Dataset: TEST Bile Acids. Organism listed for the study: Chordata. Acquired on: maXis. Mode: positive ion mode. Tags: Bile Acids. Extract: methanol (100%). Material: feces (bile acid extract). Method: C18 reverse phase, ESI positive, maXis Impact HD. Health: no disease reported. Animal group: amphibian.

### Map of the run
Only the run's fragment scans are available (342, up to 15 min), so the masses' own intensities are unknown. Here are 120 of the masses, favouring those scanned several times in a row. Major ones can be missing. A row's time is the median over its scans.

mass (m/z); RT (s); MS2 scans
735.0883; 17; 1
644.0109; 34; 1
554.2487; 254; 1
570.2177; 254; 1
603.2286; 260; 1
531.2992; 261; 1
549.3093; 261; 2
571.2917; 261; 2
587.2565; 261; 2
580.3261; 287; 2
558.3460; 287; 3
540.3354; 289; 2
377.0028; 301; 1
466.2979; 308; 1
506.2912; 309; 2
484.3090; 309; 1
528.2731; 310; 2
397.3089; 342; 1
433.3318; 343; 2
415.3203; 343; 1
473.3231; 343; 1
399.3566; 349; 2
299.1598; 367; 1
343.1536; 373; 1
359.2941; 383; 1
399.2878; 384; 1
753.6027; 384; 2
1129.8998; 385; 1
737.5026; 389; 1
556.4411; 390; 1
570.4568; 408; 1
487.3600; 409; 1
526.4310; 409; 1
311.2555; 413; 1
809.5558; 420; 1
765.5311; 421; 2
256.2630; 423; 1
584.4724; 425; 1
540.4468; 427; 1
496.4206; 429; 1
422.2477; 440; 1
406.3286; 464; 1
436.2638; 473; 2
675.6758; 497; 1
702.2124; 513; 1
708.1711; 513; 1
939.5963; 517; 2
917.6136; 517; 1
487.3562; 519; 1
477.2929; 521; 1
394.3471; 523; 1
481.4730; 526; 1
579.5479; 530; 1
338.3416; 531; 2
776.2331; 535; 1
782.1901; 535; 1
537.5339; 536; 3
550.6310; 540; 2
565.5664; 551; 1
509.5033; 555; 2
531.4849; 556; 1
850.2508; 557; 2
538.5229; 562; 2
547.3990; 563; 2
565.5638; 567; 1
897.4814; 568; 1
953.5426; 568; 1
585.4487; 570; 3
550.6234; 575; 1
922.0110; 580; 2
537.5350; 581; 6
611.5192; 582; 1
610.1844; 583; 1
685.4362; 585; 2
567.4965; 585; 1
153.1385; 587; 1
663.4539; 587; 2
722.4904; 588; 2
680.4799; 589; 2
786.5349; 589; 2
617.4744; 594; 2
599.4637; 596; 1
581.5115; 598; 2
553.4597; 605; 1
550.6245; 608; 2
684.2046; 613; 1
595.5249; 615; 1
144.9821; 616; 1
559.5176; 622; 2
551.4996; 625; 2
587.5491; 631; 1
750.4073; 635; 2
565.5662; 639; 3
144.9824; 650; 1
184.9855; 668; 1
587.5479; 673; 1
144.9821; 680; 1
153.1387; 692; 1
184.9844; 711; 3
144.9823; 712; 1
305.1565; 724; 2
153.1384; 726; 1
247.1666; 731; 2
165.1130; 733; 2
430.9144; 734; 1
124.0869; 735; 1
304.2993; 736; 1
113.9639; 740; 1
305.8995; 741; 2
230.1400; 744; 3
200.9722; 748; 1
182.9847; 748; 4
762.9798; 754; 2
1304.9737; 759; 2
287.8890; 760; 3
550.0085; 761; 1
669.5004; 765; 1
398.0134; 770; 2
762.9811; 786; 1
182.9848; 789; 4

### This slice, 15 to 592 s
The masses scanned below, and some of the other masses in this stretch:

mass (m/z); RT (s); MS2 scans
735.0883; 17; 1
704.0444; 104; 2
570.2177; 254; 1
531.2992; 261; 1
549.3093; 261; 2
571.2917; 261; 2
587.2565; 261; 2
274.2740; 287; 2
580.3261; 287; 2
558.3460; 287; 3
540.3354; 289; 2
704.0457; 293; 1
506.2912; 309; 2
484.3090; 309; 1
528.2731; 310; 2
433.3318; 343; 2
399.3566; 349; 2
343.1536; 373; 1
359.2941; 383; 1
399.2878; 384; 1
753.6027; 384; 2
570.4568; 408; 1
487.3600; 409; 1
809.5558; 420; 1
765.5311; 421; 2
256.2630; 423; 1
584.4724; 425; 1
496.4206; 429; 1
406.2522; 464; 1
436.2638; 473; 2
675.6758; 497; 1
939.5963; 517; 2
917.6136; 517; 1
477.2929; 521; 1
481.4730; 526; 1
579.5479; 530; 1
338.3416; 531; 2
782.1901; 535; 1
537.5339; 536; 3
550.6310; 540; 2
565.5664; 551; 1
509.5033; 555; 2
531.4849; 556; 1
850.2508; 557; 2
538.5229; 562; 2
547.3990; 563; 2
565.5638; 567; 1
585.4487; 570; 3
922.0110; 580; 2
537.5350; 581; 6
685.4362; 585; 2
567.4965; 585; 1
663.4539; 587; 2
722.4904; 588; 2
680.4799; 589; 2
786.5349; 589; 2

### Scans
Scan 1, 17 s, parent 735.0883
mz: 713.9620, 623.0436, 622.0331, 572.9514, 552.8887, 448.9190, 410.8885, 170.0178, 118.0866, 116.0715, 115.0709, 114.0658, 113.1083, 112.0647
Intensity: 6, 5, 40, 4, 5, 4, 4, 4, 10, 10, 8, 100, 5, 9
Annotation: Fragments with one fitting formula: 118.0866 C5H12NO2+, 114.0658 C4H8N3O+.

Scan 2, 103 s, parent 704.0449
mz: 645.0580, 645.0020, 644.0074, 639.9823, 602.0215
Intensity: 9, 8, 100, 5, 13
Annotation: Unknown.

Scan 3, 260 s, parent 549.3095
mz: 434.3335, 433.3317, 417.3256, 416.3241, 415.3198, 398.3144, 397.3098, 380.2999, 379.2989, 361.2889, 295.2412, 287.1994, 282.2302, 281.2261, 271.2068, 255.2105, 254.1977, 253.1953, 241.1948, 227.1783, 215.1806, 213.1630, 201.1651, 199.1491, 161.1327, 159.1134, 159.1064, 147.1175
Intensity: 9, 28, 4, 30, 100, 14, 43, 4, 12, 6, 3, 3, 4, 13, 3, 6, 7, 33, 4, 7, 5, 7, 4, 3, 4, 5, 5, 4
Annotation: Composition C27H49O9S+; not identified further. This scan alone may not settle the call. Much of the strong signal is not assigned to this ion.

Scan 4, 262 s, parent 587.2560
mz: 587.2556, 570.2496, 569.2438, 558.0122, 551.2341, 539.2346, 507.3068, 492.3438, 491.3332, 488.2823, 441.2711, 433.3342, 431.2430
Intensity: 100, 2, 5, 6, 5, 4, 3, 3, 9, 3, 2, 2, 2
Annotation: Precursor loses H2O to 569.2438, 2 H2O to 551.2341.

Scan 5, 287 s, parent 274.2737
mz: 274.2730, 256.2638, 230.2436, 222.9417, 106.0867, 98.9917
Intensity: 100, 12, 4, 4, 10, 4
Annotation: C16H36NO2+; most likely C16H35NO2 as [M+H]+. No structure assigned. Estimated probability 0.77.
Peak formulas, by exact mass:
274.2730: precursor
256.2638: C16H34NO+ (H2O lost)
106.0867: C4H12NO2+
Chance of each structure:
Lauryldiethanolamine, CCCCCCCCCCCCN(CCO)CCO as [M+H]+ 32%
Palmitic acid, CCCCCCCCCCCCCCCC(=O)O as [M+NH4]+ 13%
not listed 55%

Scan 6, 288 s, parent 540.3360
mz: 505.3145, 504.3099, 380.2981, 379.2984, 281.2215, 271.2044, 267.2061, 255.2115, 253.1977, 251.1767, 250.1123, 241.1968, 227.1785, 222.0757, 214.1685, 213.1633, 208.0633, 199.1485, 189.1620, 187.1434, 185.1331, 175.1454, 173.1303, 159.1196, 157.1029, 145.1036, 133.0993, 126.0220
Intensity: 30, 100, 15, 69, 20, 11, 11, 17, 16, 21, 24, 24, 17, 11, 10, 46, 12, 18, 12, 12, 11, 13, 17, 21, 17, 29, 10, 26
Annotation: Composition C29H50NO6S+; not identified further. This ion alone may not settle the call.

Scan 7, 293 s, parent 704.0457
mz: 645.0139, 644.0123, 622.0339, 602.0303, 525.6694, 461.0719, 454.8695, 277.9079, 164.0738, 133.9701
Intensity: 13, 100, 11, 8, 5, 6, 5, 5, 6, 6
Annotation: Not annotated.

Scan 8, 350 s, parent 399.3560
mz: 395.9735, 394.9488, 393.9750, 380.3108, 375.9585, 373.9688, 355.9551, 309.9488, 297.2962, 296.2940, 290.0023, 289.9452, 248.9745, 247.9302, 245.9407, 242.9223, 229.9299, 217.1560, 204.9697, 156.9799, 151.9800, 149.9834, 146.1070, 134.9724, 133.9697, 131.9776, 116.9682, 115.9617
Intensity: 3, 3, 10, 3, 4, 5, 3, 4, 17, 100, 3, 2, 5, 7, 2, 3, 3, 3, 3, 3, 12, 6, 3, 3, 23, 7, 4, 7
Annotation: [M+H]+ of C23H46N2O3; probably pendecamaine, CCCCCCCCCCCCCCCC(=O)NCCC[N+](C)(C)CC(=O)[O-] or a near isomer. This scan alone may not settle the call. Estimated probability 0.71.
Peak formulas, by exact mass:
296.2940: C19H38NO+

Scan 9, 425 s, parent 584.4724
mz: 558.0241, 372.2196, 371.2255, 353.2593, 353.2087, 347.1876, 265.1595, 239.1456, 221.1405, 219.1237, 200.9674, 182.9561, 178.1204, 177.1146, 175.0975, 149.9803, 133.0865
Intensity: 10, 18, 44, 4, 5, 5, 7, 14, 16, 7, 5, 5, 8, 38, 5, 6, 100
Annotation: Ion formula probably C30H66NO9+. Estimated probability 0.66. Class: Organooxygen compounds.
Peak formulas, by exact mass:
221.1405: C13H19NO2+•
219.1237: C10H19O5+
177.1146: C11H15NO+•
133.0865: C6H13O3+

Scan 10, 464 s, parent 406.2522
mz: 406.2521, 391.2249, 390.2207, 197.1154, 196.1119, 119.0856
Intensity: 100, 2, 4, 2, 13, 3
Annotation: [M+H]+ of C30H31N, probably diAMS, CC(C)(c1ccccc1)c1ccc(Nc2ccc(C(C)(C)c3ccccc3)cc2)cc1. Estimated probability 0.84. Class: Benzene and substituted derivatives.
Peak formulas, by exact mass:
406.2521: precursor
390.2207: C29H28N+ (CH4 lost)
196.1119: C14H14N+
119.0856: C9H11+ from *C(C)(C)c1ccccc1
Chance of each structure for C30H31N [M+H]+:
diAMS, CC(C)(c1ccccc1)c1ccc(Nc2ccc(C(C)(C)c3ccccc3)cc2)cc1 84%
not listed 16%

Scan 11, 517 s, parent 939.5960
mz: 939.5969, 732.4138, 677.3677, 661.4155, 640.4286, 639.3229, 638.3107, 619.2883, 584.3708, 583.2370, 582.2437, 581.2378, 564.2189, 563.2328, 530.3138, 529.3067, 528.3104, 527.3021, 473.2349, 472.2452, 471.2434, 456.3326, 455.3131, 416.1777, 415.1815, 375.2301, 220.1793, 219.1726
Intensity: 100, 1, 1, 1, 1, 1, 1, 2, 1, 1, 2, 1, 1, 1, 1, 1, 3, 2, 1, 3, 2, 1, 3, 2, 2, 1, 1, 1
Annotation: Tentatively CC(C)(C)c1cc(CCC(=O)OCC(CO)(COC(=O)CCc2cc(C(C)(C)C)c(O)c(C(C)(C)C)c2)COC(=O)CCc2cc(C(C)(C)C)c(O)c(C(C)(C)C)c2)cc(C(C)(C)C)c1O (C56H84O10, [M+Na]+). This ion alone may not settle the call. Estimated probability 0.68.
Peak formulas, by exact mass:
939.5969: precursor
640.4286: C37H61NaO7+•
638.3107: C36H46O10+•
584.3708: C35H52O7+•
529.3067: C36H42NaO2+
528.3104: C31H44O7+•
527.3021: C31H43O7+
473.2349: C21H38NaO10+
472.2452: C27H36O7+•
455.3131: C27H44NaO4+
416.1777: C30H24O2+•
375.2301: C24H32NaO2+
219.1726: C13H24NaO+

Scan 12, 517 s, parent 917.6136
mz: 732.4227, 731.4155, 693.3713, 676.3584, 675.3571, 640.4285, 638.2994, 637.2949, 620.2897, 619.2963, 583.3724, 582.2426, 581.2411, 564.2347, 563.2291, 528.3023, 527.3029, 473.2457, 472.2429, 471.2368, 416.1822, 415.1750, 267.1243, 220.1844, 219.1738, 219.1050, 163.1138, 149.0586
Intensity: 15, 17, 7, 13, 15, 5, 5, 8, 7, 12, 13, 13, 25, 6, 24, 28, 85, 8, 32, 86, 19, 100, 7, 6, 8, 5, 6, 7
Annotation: Elutes with scan 11, and together they fit one molecule, C56H84O10, as [M+Na]+ there and [M+H]+ here. Tentatively CC(C)(C)c1cc(CCC(=O)OCC(CO)(COC(=O)CCc2cc(C(C)(C)C)c(O)c(C(C)(C)C)c2)COC(=O)CCc2cc(C(C)(C)C)c(O)c(C(C)(C)C)c2)cc(C(C)(C)C)c1O (C56H84O10, [M+H]+). This scan alone may not settle the call. Estimated probability 0.68.
Peak formulas, by exact mass:
732.4227: C44H60O9+•
731.4155: C44H59O9+
676.3584: C40H52O9+•
563.2291: C32H35O9+
471.2368: C27H35O7+
416.1822: C23H28O7+•
415.1750: C23H27O7+
219.1738: C15H23O+
Chance of each structure for C56H84O10 [M+H]+:
CC(C)(C)c1cc(CCC(=O)OCC(CO)(COC(=O)CCc2cc(C(C)(C)C)c(O)c(C(C)(C)C)c2)COC(=O)CCc2cc(C(C)(C)C)c(O)c(C(C)(C)C)c2)cc(C(C)(C)C)c1O 68%
not listed 32%

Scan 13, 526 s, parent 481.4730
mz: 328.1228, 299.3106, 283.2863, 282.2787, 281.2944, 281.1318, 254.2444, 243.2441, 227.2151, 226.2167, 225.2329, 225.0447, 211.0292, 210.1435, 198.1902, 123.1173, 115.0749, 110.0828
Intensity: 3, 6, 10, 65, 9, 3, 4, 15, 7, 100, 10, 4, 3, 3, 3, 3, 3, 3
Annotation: C30H61N2O2+; most likely C30H60N2O2 as [M+H]+. No structure assigned. Estimated probability 0.97.
Peak formulas, by exact mass:
282.2787: C18H36NO+
281.2944: C18H37N2+
243.2441: C14H31N2O+
226.2167: C14H28NO+
225.2329: C14H29N2+
Chance of each structure for C30H60N2O2 [M+H]+:
CCCCCCCCCCCCCCCC(=O)NCCNC(=O)CCCCCCCCCCC (in silico) 18%
not listed 82%

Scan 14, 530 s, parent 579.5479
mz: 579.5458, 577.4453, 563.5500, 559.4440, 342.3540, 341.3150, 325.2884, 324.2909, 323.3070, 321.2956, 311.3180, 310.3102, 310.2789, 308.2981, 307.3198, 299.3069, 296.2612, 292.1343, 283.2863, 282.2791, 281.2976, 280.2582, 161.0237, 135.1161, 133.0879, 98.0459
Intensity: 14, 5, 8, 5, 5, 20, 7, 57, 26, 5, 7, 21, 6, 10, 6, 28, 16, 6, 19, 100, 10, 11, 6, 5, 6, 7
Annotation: C36H71N2O3+; most likely C36H70N2O3 as [M+H]+. No structure assigned. Estimated probability 0.81.
Peak formulas, by exact mass:
579.5458: precursor
341.3150: C20H41N2O2+
324.2909: C20H38NO2+
323.3070: C20H39N2O+
310.3102: C20H40NO+
299.3069: C18H39N2O+
282.2791: C18H36NO+
135.1161: C10H15+
Chance of each structure for C36H70N2O3 [M+H]+:
CCCCCCCCCCCCCCCC(=O)NCCN(C(C)=O)C(=O)CCCCCCCCCCCCCCC (in silico) 13%
CCCCCCCCCCCCCCCC(=O)N(CCNC(C)=O)C(=O)CCCCCCCCCCCCCCC (in silico) 3%
not listed 84%

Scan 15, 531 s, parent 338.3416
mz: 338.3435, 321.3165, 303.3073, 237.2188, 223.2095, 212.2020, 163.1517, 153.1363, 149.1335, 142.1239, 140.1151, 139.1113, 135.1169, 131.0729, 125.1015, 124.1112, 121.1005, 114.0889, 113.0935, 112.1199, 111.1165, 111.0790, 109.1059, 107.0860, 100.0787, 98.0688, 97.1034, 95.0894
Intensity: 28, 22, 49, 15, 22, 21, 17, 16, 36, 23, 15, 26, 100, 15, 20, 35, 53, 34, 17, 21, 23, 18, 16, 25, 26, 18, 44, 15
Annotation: A weak lead: FA 22:1 amide, C22H43NO, [M+H]+.

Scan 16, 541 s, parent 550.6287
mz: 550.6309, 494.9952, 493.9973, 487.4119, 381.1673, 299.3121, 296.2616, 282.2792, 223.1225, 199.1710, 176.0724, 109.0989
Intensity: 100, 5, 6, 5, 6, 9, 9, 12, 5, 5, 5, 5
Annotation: Ion formula probably C38H80N+.

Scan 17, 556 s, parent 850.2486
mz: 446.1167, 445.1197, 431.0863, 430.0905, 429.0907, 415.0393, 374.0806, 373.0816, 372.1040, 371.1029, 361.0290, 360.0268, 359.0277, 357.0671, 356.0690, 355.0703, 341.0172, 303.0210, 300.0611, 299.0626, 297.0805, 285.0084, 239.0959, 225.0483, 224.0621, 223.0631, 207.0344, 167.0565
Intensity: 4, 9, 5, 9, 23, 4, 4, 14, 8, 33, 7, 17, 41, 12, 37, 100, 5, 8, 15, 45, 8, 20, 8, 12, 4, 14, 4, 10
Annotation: Reads as siloxane background ion. Estimated probability 0.95.

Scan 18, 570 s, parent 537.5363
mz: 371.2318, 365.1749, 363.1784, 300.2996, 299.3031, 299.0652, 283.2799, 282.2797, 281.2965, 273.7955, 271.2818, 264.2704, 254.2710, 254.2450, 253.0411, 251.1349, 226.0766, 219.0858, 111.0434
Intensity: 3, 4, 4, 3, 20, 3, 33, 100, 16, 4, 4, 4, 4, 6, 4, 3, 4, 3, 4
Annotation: C34H69N2O2+; most likely C34H68N2O2 as [M+H]+. No structure assigned. This scan alone may not settle the call. Estimated probability 0.72.
Peak formulas, by exact mass:
282.2797: C18H36NO+
Chance of each structure for C34H68N2O2 [M+H]+:
N-[2-(hexadecanoylamino)ethyl]hexadecanamide, CCCCCCCCCCCCCCCC(=O)NCCNC(=O)CCCCCCCCCCCCCCC 25%
2-hexyl-N-[2-(2-hexyldecanoylamino)ethyl]decanamide, CCCCCCCCC(CCCCCC)C(=O)NCCNC(=O)C(CCCCCC)CCCCCCCC 4%
not listed 71%

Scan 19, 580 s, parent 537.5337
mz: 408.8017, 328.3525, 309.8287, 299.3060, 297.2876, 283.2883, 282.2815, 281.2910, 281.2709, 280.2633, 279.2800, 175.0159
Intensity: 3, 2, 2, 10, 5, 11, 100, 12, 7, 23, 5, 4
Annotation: Ion formula probably C34H69N2O2+. This scan alone may not settle the call.

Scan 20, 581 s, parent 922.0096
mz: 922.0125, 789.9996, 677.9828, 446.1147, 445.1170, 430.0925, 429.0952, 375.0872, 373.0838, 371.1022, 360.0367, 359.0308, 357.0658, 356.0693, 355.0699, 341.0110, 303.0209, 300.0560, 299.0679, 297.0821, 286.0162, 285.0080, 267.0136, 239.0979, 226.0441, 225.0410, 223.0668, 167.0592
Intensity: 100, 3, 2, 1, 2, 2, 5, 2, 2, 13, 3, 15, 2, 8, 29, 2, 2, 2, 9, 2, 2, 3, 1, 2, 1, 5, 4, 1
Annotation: Reads as siloxane background ion. Estimated probability 0.95.

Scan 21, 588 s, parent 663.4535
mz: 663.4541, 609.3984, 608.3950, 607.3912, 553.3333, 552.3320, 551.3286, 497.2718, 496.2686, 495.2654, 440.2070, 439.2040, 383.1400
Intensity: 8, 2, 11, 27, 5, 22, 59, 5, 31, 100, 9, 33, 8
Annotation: Level 2: Tris(2,4-di-tert-butylphenyl)phosphate | C42H63O4P | [M+H]+ | CC(C)(C)c1ccc(OP(=O)(Oc2ccc(C(C)(C)C)cc2C(C)(C)C)Oc2ccc(C(C)(C)C)cc2C(C)(C)C)c(C(C)(C)C)c1 Regioisomers cannot be ruled out by MS2. Class: Organic phosphoric acids and derivatives.
Peak formulas, by exact mass:
663.4541: precursor
607.3912: C38H56O4P+ (C4H8 lost)
551.3286: C34H48O4P+
495.2654: C30H40O4P+
439.2040: C26H32O4P+
383.1400: C22H24O4P+

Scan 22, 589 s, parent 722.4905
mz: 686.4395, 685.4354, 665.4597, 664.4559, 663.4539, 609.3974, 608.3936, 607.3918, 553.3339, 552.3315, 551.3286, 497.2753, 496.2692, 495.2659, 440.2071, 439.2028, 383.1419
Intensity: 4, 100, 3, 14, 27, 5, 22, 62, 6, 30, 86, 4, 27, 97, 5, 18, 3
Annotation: Unknown.

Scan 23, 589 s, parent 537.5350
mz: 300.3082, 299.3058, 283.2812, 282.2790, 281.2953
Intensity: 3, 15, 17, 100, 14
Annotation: Tentatively N-[2-(hexadecanoylamino)ethyl]hexadecanamide, CCCCCCCCCCCCCCCC(=O)NCCNC(=O)CCCCCCCCCCCCCCC or a related isomer (C34H68N2O2, [M+H]+). Estimated probability 0.55. Class: Fatty Acyls.
Peak formulas, by exact mass:
299.3058: C18H39N2O+
282.2790: C18H36NO+
281.2953: C18H37N2+

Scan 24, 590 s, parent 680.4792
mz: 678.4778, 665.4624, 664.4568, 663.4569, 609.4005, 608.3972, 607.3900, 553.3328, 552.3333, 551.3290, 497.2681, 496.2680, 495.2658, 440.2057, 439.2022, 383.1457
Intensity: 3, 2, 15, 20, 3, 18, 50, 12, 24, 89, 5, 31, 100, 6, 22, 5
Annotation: Elutes with scan 21, and the two masses fit one molecule, C42H63O4P, as [M+H]+ there and [M+NH4]+ here. [M+NH4]+ of C42H63O4P, probably Tris(2,4-di-tert-butylphenyl)phosphate, CC(C)(C)c1ccc(OP(=O)(Oc2ccc(C(C)(C)C)cc2C(C)(C)C)Oc2ccc(C(C)(C)C)cc2C(C)(C)C)c(C(C)(C)C)c1. Estimated probability 0.80. Class: Organic phosphoric acids and derivatives.
Peak formulas, by exact mass:
608.3972: C38H57O4P+•
607.3900: C38H56O4P+ (C4H11N lost)
551.3290: C34H48O4P+
495.2658: C30H40O4P+
439.2022: C26H32O4P+
Chance of each structure for C42H63O4P [M+NH4]+:
Tris(2,4-di-tert-butylphenyl)phosphate, CC(C)(C)c1ccc(OP(=O)(Oc2ccc(C(C)(C)C)cc2C(C)(C)C)Oc2ccc(C(C)(C)C)cc2C(C)(C)C)c(C(C)(C)C)c1 80%
not listed 20%

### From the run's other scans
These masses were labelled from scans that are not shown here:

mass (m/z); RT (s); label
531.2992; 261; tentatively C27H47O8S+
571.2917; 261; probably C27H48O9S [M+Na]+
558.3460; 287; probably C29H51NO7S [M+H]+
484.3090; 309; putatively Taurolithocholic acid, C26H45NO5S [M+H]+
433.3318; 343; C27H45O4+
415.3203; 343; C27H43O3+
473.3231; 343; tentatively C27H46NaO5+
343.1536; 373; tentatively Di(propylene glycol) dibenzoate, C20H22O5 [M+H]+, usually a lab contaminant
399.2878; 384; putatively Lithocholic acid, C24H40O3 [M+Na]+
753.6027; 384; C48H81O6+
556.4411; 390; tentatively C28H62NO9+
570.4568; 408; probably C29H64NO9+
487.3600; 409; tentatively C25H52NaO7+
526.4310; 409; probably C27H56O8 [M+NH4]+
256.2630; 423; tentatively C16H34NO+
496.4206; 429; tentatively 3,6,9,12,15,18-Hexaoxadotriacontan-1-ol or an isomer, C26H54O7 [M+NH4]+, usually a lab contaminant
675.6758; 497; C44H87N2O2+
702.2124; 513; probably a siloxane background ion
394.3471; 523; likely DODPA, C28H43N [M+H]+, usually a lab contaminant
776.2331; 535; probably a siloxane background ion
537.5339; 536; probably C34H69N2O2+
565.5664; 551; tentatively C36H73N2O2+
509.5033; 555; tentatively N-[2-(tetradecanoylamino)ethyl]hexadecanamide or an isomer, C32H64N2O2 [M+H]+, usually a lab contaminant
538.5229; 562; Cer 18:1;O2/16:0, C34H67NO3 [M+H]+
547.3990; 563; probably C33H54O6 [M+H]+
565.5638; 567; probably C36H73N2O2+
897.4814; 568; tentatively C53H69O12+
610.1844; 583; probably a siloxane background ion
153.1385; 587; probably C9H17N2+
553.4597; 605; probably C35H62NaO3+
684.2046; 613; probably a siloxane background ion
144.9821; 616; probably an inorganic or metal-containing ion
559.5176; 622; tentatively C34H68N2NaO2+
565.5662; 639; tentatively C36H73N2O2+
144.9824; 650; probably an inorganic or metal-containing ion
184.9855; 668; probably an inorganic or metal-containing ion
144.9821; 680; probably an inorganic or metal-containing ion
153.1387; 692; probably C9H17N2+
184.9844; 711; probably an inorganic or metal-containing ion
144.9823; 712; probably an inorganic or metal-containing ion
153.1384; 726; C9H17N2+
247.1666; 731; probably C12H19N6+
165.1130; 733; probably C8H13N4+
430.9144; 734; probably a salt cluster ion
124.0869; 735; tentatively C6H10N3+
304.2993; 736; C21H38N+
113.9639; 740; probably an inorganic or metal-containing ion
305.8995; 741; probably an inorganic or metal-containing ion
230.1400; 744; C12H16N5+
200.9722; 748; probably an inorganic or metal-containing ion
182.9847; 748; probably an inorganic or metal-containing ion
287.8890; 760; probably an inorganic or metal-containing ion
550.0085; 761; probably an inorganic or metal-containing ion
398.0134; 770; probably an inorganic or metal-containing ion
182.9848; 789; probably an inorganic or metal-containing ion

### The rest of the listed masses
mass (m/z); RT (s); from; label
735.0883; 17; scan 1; unknown
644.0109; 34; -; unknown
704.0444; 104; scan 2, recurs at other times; unknown (perhaps background, or a peak's tail)
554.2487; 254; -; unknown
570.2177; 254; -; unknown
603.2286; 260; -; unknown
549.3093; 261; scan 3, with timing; probably [M+H]+ of the molecule that gives 571.2917 (C27H48O9S)
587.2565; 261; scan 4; unknown
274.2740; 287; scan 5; probably C16H35NO2 [M+H]+
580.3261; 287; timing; probably [M+Na]+ of the molecule that gives 558.3460 (C29H51NO7S)
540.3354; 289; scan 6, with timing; probably [M+H-H2O]+ of the molecule that gives 558.3460 (C29H51NO7S)
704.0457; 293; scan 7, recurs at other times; unknown (perhaps background, or a peak's tail)
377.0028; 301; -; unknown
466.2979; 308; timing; probably [M+H-H2O]+ of the molecule that gives 484.3090 (putatively Taurolithocholic acid)
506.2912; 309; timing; probably [M+Na]+ of the molecule that gives 484.3090 (putatively Taurolithocholic acid)
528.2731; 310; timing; probably [M+2Na-H]+ of the molecule that gives 484.3090 (putatively Taurolithocholic acid)
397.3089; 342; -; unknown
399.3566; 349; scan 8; likely pendecamaine or an isomer, C23H46N2O3 [M+H]+, usually a lab contaminant
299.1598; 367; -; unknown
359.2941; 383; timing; probably [M+H-H2O]+ of the molecule that gives 399.2878 (putatively Lithocholic acid)
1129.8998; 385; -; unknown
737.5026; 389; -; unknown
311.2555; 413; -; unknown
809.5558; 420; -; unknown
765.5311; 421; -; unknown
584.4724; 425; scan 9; tentatively C30H66NO9+
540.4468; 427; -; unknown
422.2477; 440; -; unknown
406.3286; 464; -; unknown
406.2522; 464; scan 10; likely diAMS, C30H31N [M+H]+, usually a lab contaminant
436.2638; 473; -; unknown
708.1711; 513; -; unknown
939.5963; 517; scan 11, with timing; probably [M+Na]+ of the molecule that gives 917.6136 (C56H84O10), usually a lab contaminant
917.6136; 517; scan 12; tentatively CC(C)(C)c1cc(CCC(=O)OCC(CO)(COC(=O)CCc2cc(C(C)(C)C)c(O)c(C(C)(C)C)c2)COC(=O)CCc2cc(C(C)(C)C)c(O)c(C(C)(C)C)c2)cc(C(C)(C)C)c1O, C56H84O10 [M+H]+, usually a lab contaminant
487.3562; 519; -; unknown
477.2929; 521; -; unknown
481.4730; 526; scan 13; probably C30H60N2O2 [M+H]+
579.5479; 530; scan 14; probably C36H70N2O3 [M+H]+
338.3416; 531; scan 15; tentatively FA 22:1 amide, C22H43NO [M+H]+, usually a lab contaminant
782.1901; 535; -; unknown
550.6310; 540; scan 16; tentatively C38H80N+
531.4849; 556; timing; probably [M+Na]+ of the molecule that gives 509.5033 (C32H64N2O2), usually a lab contaminant
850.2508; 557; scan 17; probably a siloxane background ion
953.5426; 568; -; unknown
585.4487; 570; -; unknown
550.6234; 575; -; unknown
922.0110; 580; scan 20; probably a siloxane background ion
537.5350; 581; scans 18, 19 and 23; tentatively N-[2-(hexadecanoylamino)ethyl]hexadecanamide or an isomer, C34H68N2O2 [M+H]+, usually a lab contaminant
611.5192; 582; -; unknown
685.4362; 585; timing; probably [M+Na]+ of the molecule that gives 663.4539 (putatively Tris(2,4-di-tert-butylphenyl)phosphate), usually a lab contaminant
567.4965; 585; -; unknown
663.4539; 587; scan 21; putatively Tris(2,4-di-tert-butylphenyl)phosphate, C42H63O4P [M+H]+, usually a lab contaminant
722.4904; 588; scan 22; unknown
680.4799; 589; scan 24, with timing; probably [M+NH4]+ of the molecule that gives 663.4539 (putatively Tris(2,4-di-tert-butylphenyl)phosphate), usually a lab contaminant
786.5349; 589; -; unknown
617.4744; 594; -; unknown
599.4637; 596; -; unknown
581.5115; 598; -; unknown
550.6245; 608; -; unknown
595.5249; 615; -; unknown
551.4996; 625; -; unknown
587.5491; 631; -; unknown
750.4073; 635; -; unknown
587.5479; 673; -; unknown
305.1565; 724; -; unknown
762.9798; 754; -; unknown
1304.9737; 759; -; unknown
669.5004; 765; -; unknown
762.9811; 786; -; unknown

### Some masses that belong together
- At 261 s, 2 masses probably come from one molecule, C27H48O9S: 571.2917 [M+Na]+ and 549.3093 [M+H]+.
- At 287 s, 3 masses probably come from one molecule, C29H51NO7S: 558.3460 [M+H]+, 580.3261 [M+Na]+ and 540.3354 [M+H-H2O]+.
- At 309 s, 4 masses probably come from one molecule, putatively Taurolithocholic acid (C26H45NO5S): 484.3090 [M+H]+, 506.2912 [M+Na]+, 466.2979 [M+H-H2O]+ and 528.2731 [M+2Na-H]+.
- At 384 s, 2 masses probably come from one molecule, putatively Lithocholic acid (C24H40O3): 399.2878 [M+Na]+ and 359.2941 [M+H-H2O]+.
- At 517 s, 2 masses probably come from one molecule, tentatively CC(C)(C)c1cc(CCC(=O)OCC(CO)(COC(=O)CCc2cc(C(C)(C)C)c(O)c(C(C)(C)C)c2)COC(=O)CCc2cc(C(C)(C)C)c(O)c(C(C)(C)C)c2)cc(C(C)(C)C)c1O (C56H84O10), usually a lab contaminant: 917.6136 [M+H]+ and 939.5963 [M+Na]+.
- At 555 s, 2 masses probably come from one molecule, tentatively N-[2-(tetradecanoylamino)ethyl]hexadecanamide or an isomer (C32H64N2O2), usually a lab contaminant: 509.5033 [M+H]+ and 531.4849 [M+Na]+.
- At 587 s, 3 masses probably come from one molecule, putatively Tris(2,4-di-tert-butylphenyl)phosphate (C42H63O4P), usually a lab contaminant: 663.4539 [M+H]+, 685.4362 [M+Na]+ and 680.4799 [M+NH4]+.